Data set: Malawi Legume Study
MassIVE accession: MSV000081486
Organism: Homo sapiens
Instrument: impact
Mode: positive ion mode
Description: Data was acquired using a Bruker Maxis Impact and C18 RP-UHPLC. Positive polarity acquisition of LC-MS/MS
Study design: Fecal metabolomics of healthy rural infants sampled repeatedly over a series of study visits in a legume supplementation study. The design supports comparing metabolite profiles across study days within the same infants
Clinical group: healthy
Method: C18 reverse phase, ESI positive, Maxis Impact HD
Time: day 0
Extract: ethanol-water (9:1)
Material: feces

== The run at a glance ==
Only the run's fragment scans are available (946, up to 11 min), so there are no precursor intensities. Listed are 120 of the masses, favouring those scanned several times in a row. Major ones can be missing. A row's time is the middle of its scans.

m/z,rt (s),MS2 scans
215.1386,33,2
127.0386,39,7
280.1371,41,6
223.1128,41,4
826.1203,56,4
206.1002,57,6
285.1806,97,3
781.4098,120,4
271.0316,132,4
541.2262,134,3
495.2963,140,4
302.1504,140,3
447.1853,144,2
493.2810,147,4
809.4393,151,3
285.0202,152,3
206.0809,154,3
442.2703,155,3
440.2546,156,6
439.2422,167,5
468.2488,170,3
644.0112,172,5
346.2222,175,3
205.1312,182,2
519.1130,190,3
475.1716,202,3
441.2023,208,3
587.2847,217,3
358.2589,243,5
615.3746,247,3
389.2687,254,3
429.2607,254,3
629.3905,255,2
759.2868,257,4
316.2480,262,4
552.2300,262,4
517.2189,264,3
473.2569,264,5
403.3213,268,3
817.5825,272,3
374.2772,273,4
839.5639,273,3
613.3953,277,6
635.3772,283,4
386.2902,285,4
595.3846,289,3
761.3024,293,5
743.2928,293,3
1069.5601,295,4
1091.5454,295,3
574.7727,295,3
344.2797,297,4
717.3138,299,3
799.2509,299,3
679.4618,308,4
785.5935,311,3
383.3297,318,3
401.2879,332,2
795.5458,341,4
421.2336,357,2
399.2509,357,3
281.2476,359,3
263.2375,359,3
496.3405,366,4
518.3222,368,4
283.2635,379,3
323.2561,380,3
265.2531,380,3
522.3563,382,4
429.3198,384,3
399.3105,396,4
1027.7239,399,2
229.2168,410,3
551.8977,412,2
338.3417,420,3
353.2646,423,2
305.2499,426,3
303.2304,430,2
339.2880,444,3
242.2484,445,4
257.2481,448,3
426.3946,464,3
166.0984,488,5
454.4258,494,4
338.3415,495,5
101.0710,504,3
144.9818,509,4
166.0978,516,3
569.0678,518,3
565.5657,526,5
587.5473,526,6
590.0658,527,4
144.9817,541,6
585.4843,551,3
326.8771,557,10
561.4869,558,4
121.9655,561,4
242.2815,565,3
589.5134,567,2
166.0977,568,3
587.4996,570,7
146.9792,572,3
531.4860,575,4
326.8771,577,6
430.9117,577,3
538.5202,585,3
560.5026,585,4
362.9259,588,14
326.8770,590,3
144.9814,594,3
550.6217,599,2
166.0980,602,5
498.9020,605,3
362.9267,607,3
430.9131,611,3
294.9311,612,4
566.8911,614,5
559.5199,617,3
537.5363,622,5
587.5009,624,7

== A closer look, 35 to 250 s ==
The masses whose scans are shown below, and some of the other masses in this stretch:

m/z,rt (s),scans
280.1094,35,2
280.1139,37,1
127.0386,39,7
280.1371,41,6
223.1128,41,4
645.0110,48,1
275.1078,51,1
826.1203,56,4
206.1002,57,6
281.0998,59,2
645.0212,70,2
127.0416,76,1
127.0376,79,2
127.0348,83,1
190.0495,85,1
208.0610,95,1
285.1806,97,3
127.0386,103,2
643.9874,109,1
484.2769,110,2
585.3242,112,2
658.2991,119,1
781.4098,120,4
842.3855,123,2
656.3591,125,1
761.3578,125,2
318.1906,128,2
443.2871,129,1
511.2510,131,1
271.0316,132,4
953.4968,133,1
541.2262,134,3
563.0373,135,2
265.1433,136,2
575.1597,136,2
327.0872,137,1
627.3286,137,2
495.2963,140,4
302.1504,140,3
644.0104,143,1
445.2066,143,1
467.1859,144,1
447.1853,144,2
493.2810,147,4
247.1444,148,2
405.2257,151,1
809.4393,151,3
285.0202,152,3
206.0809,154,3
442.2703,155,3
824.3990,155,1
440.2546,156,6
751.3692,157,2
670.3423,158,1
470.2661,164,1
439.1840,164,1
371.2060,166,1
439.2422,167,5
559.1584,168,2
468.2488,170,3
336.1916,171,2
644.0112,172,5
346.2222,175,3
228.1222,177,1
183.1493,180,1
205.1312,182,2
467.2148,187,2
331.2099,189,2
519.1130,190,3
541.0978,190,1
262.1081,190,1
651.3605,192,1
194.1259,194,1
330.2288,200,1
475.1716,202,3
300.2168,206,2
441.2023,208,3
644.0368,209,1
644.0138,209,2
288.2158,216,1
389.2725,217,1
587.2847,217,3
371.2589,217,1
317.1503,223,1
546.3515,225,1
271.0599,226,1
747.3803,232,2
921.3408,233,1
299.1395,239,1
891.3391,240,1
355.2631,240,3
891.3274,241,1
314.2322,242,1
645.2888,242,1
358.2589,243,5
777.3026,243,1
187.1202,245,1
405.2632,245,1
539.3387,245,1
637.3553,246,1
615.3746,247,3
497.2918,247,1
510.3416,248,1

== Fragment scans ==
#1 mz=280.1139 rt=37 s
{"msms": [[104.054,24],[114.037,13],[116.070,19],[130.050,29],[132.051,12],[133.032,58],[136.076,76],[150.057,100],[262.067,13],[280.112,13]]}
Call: Fragments with one fitting formula: 130.050 C5H8NO3+, 116.070 C5H10NO2+.

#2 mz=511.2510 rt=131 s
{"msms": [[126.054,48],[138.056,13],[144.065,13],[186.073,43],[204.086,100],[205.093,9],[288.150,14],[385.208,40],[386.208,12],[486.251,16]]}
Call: Fragments with one fitting formula: 144.065 C6H10NO3+, 138.056 C7H8NO2+.

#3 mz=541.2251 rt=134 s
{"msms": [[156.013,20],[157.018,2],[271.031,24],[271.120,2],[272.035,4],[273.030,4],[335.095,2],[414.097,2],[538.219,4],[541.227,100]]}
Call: Tentative composition C24H38NaO12+. This ion alone may not settle the call.

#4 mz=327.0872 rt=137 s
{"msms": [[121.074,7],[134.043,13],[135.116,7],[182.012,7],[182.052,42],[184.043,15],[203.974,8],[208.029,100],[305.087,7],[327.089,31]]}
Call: Likely formula C11H14N6O4S ([M+H]+, ion C11H15N6O4S+).
Peak assignments: 327.089 C11H15N6O4S+ (precursor) | 208.029 C7H6N5OS+ | 184.043 C8H10NO2S+ | 182.012 C5H4N5OS+
Structure candidates for C11H14N6O4S [M+H]+, most likely first: CSc1nc(NC(=O)NC(C(=O)O)C(C)O)c2[nH]cnc2n1 (0.43) | none of these (0.57)

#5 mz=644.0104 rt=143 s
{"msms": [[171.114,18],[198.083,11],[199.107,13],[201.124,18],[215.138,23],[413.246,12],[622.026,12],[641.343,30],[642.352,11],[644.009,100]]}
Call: Unassigned.

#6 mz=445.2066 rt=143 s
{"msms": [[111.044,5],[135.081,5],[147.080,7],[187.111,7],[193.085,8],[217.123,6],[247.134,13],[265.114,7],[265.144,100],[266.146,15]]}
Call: [M+H]+ of C21H32O10; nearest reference CC(C=CC1(O)C2(C)COC1(C)CC(OC1OC(CO)C(O)C(O)C1O)C2)=CC(=O)O, or a close isomer. Compound class: Prenol lipids.
Peak assignments: 265.144 C15H21O4+ | 247.134 C15H19O3+ | 217.123 C14H17O2+ | 193.085 C11H13O3+ | 187.111 C13H15O+ | 147.080 C10H11O+ | 135.081 C9H11O+ | 111.044 C6H7O2+

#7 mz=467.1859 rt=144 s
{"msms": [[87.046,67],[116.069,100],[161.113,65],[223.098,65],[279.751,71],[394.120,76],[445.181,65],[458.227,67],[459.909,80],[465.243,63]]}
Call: Appears at about the same time as scan 6, and the two masses fit one molecule, C21H32O10, as [M+H]+ there and [M+Na]+ here. So this ion is probably C21H32NaO10+.

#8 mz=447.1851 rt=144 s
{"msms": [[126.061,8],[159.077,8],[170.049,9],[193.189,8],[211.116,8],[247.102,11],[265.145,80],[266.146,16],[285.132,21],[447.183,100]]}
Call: Precursor loses C6H10O5 to 285.132.

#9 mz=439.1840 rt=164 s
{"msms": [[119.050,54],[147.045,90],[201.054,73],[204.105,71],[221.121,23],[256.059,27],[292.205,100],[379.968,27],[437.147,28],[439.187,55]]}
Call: Tentative composition C24H27N2O6+. A better scan would help confirm this.
Peak assignments: 439.187 C24H27N2O6+ (precursor) | 292.205 C21H26N+ | 256.059 C14H10NO4+ | 201.054 C12H9O3+ | 147.045 C9H7O2+ | 119.050 C8H7O+

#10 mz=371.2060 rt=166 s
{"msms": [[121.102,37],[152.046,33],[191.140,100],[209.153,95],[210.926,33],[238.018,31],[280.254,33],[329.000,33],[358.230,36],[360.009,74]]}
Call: Tentative composition C19H31O7+. Much of the strong signal is not assigned to this ion.

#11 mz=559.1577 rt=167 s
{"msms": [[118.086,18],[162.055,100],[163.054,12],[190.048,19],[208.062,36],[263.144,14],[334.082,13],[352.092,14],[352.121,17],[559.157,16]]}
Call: Fragments with one fitting formula: 118.086 C5H12NO2+. Ranked ion formulas (unconfirmed): C18H33N4O12P2+, score 0.13.

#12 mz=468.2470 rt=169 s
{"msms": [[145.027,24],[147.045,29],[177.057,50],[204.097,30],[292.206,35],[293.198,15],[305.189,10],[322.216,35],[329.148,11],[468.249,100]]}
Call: Likely formula C26H33N3O5 ([M+H]+, ion C26H34N3O5+).
Peak assignments: 468.249 C26H34N3O5+ (precursor) | 329.148 C18H21N2O4+ | 322.216 C22H28NO+ | 305.189 C22H25O+ | 292.206 C21H26N+ | 204.097 C7H14N3O4+ | 147.045 C9H7O2+
Structure candidates for C26H33N3O5 [M+H]+, most likely first: COc1cc(C=CC(=O)NCCCCNCCCNC(=O)C=Cc2ccc(O)cc2)ccc1O (0.20) | COc1cc(C=CC(=O)N(CCCN)CCCCNC(=O)C=Cc2ccc(O)cc2)ccc1O (0.08) | COc1cc(C=CC(=O)N(CCCCN)CCCNC(=O)C=Cc2ccc(O)cc2)ccc1O (0.07) | COc1cc(C=CC(=O)NCCCCNCCCNC(=O)C=Cc2cccc(O)c2)ccc1O (in silico) (0.05) | COc1cc(C=CC(=O)NCCCCN(CCCN)C(=O)C=Cc2ccc(O)cc2)ccc1O (0.04) | none of these (0.56)

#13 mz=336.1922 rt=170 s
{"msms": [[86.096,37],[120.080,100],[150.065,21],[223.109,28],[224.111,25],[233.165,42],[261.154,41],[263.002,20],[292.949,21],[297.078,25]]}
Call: Tentative composition C17H26N3O4+. Much of the strong signal is not assigned to this ion.

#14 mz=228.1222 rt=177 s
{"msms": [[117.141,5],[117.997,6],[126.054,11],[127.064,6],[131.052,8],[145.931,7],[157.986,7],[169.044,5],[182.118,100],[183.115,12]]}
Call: Tentative composition C11H18NO4+. Likely class: Carboxylic acids and derivatives.
Peak assignments: 182.118 C10H16NO2+ (CH2O2 lost) | 126.054 C6H8NO2+

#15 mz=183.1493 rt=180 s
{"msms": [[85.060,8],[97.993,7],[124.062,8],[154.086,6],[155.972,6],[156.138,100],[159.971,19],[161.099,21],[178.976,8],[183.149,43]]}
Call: Likely formula C10H18N2O ([M+H]+, ion C10H19N2O+). A better scan would help confirm this.
Peak assignments: 183.149 C10H19N2O+ (precursor) | 156.138 C9H18NO+ (HCN lost)

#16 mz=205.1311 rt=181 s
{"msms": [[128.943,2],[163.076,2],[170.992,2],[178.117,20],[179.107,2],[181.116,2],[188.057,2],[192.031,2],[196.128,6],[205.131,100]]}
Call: Appears at about the same time as scan 15, and together they fit one molecule, C10H18N2O, as [M+H]+ there and [M+Na]+ here. So this ion is probably C10H18N2NaO+.

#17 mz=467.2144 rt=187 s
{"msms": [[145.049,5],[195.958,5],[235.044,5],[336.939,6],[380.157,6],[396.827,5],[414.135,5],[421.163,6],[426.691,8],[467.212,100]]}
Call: Tentative composition C24H32N2NaO6+. This ion alone may not settle the call.

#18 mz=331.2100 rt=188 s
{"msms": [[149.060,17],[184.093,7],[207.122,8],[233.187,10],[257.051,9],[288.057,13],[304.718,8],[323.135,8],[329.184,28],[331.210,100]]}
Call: Unknown.

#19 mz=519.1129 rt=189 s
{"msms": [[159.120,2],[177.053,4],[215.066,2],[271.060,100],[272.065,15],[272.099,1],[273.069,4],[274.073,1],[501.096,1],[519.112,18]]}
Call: The ion is C24H23O13+. A better scan would help confirm this.
Peak assignments: 519.112 C24H23O13+ (precursor) | 271.060 C15H11O5+

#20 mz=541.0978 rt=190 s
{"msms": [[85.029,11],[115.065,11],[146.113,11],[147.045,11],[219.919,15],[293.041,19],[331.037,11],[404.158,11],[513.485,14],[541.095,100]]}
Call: Tentative composition C24H22NaO13+. This ion alone may not settle the call.

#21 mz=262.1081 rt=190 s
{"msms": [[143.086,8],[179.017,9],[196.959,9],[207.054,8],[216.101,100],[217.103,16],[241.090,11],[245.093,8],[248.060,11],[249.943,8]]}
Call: Likely formula C14H15NO4 ([M+H]+, ion C14H16NO4+).
Peak assignments: 216.101 C13H14NO2+ (CH2O2 lost) | 143.086 C11H11+

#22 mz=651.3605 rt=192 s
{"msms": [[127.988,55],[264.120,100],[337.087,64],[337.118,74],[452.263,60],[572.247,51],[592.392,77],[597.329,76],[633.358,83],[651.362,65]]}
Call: The ion is C32H51N4O10+. A better scan would help confirm this.

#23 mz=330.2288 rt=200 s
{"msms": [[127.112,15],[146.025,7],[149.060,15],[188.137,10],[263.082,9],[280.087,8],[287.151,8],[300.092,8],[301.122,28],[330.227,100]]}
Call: Tentative composition C17H32NO5+. A better scan would help confirm this.

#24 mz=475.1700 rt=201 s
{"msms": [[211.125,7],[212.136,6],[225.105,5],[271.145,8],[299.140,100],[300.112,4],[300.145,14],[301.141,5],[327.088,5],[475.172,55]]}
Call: Unknown.

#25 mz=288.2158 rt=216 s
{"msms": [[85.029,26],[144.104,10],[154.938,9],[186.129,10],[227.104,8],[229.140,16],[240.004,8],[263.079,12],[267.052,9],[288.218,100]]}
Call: The ion is C15H30NO4+. A better scan would help confirm this.

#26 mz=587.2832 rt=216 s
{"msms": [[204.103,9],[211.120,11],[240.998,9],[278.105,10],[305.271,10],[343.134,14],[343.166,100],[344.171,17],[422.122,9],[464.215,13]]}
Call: Likely formula C33H38N4O6 ([M+H]+, ion C33H39N4O6+). Likely class: Tetrapyrroles and derivatives. A better scan would help confirm this.
Peak assignments: 464.215 C26H30N3O5+ | 343.166 C19H23N2O4+ | 343.134 C23H19O3+ | 211.120 C9H15N4O2+ | 204.103 C12H14NO2+
Structure candidates for C33H38N4O6 [M+H]+, most likely first: C=CC1=C(C)C(Cc2[nH]c(C=C3N=C(CC4NC(=O)C(C)=C4C=C)C(C)=C3CCC(=O)O)c(CCC(=O)O)c2C)NC1=O (in silico) (0.11) | none of these (0.89)

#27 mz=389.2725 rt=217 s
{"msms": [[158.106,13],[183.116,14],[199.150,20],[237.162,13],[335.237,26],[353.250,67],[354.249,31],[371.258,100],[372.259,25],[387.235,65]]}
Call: Likely formula C24H36O4 ([M+H]+, ion C24H37O4+). A better scan would help confirm this.
Peak assignments: 371.258 C24H35O3+ (H2O lost) | 353.250 C24H33O2+ (2 H2O lost) | 335.237 C24H31O+ (3 H2O lost) | 199.150 C15H19+ | 183.116 C14H15+
Structure candidates for C24H36O4 [M+H]+, most likely first: 3,12-Diketocholanic acid, CC(CCC(=O)O)C1CCC2C3CCC4CC(=O)CCC4(C)C3CC(=O)C12C (0.12) | 3beta-Hydroxy-11-oxo-5beta-chol-8-en-24-oic Acid, CC(CCC(=O)O)C1CCC2C3=C(C(=O)CC21C)C1(C)CCC(O)CC1CC3 (0.08) | 3alpha-Hydroxy-15-oxo-5beta-chol-8-en-24-oic Acid, CC(CCC(=O)O)C1CC(=O)C2C3=C(CCC21C)C1(C)CCC(O)CC1CC3 (0.07) | 3beta-Hydroxy-7-oxochol-5-en-24-oic Acid, CC(CCC(=O)O)C1CCC2C3C(=O)C=C4CC(O)CCC4(C)C3CCC12C (0.05) | none of these (0.68)

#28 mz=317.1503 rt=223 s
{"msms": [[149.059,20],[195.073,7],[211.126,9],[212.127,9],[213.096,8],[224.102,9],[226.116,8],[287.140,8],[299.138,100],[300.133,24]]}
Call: Likely formula C17H20N2O4 ([M+H]+, ion C17H21N2O4+).
Peak assignments: 299.138 C17H19N2O3+ (H2O lost) | 287.140 C16H19N2O3+ (CH2O lost) | 212.127 C11H18NO3+ | 149.059 C9H9O2+

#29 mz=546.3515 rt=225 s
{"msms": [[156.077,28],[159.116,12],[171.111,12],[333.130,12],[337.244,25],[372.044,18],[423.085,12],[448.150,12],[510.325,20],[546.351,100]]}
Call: Tentative composition C30H48N3O6+. A better scan would help confirm this.

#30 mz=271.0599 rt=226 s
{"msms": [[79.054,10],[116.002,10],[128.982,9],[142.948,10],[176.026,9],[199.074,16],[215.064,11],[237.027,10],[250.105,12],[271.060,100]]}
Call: Tentative composition C15H11O5+. A better scan would help confirm this.

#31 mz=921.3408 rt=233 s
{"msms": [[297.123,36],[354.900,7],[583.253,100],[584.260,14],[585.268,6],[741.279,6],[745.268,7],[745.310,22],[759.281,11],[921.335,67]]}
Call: Tentative composition C42H58NaO21+. A better scan would help confirm this.
Peak assignments: 921.335 C42H58NaO21+ (precursor) | 759.281 C36H48NaO16+

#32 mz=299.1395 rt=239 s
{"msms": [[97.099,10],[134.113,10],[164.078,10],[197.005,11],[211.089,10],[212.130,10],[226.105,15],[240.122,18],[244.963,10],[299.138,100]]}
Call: Tentative composition C17H19N2O3+. A better scan would help confirm this.

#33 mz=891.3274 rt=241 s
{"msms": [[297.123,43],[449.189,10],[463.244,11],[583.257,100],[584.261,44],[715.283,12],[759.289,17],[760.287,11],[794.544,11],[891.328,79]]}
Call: Precursor loses C5H8O4 to 759.289.

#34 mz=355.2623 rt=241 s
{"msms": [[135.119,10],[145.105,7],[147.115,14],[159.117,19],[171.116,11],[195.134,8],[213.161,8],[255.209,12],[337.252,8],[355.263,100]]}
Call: Tentative composition C24H35O2+.

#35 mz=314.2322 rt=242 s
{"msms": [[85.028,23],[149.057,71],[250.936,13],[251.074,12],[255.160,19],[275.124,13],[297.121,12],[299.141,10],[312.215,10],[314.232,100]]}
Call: The ion is C17H32NO4+. A better scan would help confirm this.

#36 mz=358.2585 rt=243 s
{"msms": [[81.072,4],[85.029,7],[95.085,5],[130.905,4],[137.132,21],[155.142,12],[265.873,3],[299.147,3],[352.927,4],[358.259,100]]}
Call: Tentative composition C19H36NO5+.

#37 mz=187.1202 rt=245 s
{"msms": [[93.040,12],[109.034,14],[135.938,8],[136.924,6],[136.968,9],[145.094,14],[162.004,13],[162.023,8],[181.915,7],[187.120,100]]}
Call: The ion is C10H16N2Na+. This ion alone may not settle the call.

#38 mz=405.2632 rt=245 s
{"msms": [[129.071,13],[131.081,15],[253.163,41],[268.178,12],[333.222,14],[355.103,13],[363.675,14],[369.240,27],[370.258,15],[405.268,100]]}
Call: Precursor loses 2 H2O to 369.240. Fragments with one fitting formula: 131.081 C5H11N2O2+.

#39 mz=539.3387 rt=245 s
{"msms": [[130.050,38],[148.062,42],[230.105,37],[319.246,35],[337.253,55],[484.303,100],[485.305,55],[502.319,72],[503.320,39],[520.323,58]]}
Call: Precursor loses 2 H2O to 503.320, 3 H2O to 485.305. Fragments with one fitting formula: 130.050 C5H8NO3+.

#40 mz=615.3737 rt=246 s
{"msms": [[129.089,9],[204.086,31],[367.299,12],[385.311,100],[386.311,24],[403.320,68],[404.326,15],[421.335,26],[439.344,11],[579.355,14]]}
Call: Likely formula C32H54O11 ([M+H]+, ion C32H55O11+). Likely class: Steroids and steroid derivatives.
Peak assignments: 579.355 C32H51O9+ (2 H2O lost) | 439.344 C26H47O5+ | 403.320 C26H43O3+ | 385.311 C26H41O2+

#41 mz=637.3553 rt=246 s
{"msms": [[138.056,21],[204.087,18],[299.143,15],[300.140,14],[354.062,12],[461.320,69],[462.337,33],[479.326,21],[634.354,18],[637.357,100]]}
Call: Elutes with scan 40, and together they fit one molecule, C32H54O11, as [M+H]+ there and [M+Na]+ here. That would make the ion C32H54NaO11+.

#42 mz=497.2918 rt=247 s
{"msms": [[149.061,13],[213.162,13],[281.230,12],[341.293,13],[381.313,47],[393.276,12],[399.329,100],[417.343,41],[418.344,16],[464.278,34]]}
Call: The ion is C27H45O6S+. A better scan would help confirm this.

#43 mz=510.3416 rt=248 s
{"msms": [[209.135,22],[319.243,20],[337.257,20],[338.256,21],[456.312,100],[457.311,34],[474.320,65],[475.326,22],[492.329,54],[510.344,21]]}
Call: [M+H]+ of C28H47NO7; probably Thr-CA, CC(O)C(NC(=O)CCC(C)C1CCC2C3C(O)CC4CC(O)CCC4(C)C3CC(O)C12C)C(=O)O or a near isomer. Likely class: Steroids and steroid derivatives.
Peak assignments: 510.344 C28H48NO7+ (precursor) | 492.329 C28H46NO6+ (H2O lost) | 474.320 C28H44NO5+ (2 H2O lost) | 456.312 C28H42NO4+ (3 H2O lost) | 338.256 C16H36NO6+ | 337.257 C17H37O6+

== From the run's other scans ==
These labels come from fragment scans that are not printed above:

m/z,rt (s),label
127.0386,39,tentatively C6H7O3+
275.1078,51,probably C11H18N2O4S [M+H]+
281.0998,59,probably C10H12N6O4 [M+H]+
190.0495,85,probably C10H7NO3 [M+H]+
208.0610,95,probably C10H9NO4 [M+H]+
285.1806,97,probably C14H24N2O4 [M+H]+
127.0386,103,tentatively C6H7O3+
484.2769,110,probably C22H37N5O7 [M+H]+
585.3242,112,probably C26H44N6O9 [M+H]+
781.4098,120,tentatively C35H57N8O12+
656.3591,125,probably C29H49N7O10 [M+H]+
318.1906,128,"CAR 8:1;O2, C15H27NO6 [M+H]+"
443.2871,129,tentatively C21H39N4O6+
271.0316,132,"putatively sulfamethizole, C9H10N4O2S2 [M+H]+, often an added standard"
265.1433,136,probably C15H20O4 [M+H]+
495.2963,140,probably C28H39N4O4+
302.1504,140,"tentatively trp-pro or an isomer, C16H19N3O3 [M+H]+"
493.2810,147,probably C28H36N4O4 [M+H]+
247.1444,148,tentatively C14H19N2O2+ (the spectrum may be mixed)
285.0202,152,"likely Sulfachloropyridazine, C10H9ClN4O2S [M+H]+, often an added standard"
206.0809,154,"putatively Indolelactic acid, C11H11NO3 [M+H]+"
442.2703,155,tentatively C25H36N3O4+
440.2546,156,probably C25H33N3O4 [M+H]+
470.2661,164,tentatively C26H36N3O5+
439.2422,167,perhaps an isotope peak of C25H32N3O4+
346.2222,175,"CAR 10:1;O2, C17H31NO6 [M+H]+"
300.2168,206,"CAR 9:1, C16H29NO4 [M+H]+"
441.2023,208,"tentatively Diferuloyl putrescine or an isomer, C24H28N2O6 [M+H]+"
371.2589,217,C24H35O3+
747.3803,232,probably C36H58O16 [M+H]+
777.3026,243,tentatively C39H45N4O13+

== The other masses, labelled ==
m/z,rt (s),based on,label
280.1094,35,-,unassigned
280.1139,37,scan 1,unassigned
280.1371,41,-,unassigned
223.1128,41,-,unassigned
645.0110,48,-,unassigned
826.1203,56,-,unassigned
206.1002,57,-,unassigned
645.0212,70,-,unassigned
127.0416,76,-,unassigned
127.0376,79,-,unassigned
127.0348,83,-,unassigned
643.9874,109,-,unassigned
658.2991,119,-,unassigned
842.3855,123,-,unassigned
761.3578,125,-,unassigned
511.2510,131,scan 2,unassigned
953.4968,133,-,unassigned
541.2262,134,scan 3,tentatively C24H38NaO12+
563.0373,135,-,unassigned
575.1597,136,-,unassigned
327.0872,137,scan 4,probably C11H14N6O4S [M+H]+
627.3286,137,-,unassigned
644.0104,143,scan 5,unassigned
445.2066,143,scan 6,"tentatively CC(C=CC1(O)C2(C)COC1(C)CC(OC1OC(CO)C(O)C(O)C1O)C2)=CC(=O)O or an isomer, C21H32O10 [M+H]+"
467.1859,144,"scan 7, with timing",probably [M+Na]+ of the molecule that gives 445.2066 (C21H32O10)
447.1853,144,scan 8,unassigned
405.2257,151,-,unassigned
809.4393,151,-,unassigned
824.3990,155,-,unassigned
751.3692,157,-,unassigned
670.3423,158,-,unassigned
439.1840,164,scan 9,tentatively C24H27N2O6+
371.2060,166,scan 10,tentatively C19H31O7+ (the spectrum may be mixed)
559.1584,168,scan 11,unassigned
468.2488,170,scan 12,probably C26H33N3O5 [M+H]+
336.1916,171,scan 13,tentatively C17H26N3O4+ (the spectrum may be mixed)
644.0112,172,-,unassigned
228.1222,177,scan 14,tentatively C11H18NO4+
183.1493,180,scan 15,probably C10H18N2O [M+H]+
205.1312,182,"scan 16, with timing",probably [M+Na]+ of the molecule that gives 183.1493 (C10H18N2O)
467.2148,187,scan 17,tentatively C24H32N2NaO6+
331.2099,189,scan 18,unassigned
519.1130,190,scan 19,probably C24H23O13+
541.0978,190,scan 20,tentatively C24H22NaO13+
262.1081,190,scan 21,probably C14H15NO4 [M+H]+
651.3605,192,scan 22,probably C32H51N4O10+
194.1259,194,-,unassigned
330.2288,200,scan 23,tentatively C17H32NO5+
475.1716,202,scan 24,unassigned
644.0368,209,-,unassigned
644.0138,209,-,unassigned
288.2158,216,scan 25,probably C15H30NO4+
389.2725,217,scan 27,probably C24H36O4 [M+H]+
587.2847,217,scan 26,probably C33H38N4O6 [M+H]+
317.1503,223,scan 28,probably C17H20N2O4 [M+H]+
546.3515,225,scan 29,tentatively C30H48N3O6+
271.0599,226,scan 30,tentatively C15H11O5+
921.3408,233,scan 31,tentatively C42H58NaO21+
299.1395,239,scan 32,tentatively C17H19N2O3+
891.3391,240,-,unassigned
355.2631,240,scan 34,tentatively C24H35O2+
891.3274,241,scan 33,unassigned
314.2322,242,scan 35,probably C17H32NO4+
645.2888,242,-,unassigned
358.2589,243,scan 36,tentatively C19H36NO5+
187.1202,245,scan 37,probably C10H16N2Na+
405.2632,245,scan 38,unassigned
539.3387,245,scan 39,unassigned
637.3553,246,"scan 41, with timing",probably [M+Na]+ of the molecule that gives 615.3746 (C32H54O11)
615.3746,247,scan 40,probably C32H54O11 [M+H]+
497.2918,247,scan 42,probably C27H45O6S+
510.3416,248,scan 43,"likely Thr-CA or an isomer, C28H47NO7 [M+H]+"

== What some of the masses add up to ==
- At 143 s, 2 masses probably come from one molecule, tentatively CC(C=CC1(O)C2(C)COC1(C)CC(OC1OC(CO)C(O)C(O)C1O)C2)=CC(=O)O or an isomer (C21H32O10): 445.2066 [M+H]+ and 467.1859 [M+Na]+.
- At 180 s, 2 masses probably come from one molecule, C10H18N2O: 183.1493 [M+H]+ and 205.1312 [M+Na]+.
- At 247 s, 2 masses probably come from one molecule, C32H54O11: 615.3746 [M+H]+ and 637.3553 [M+Na]+.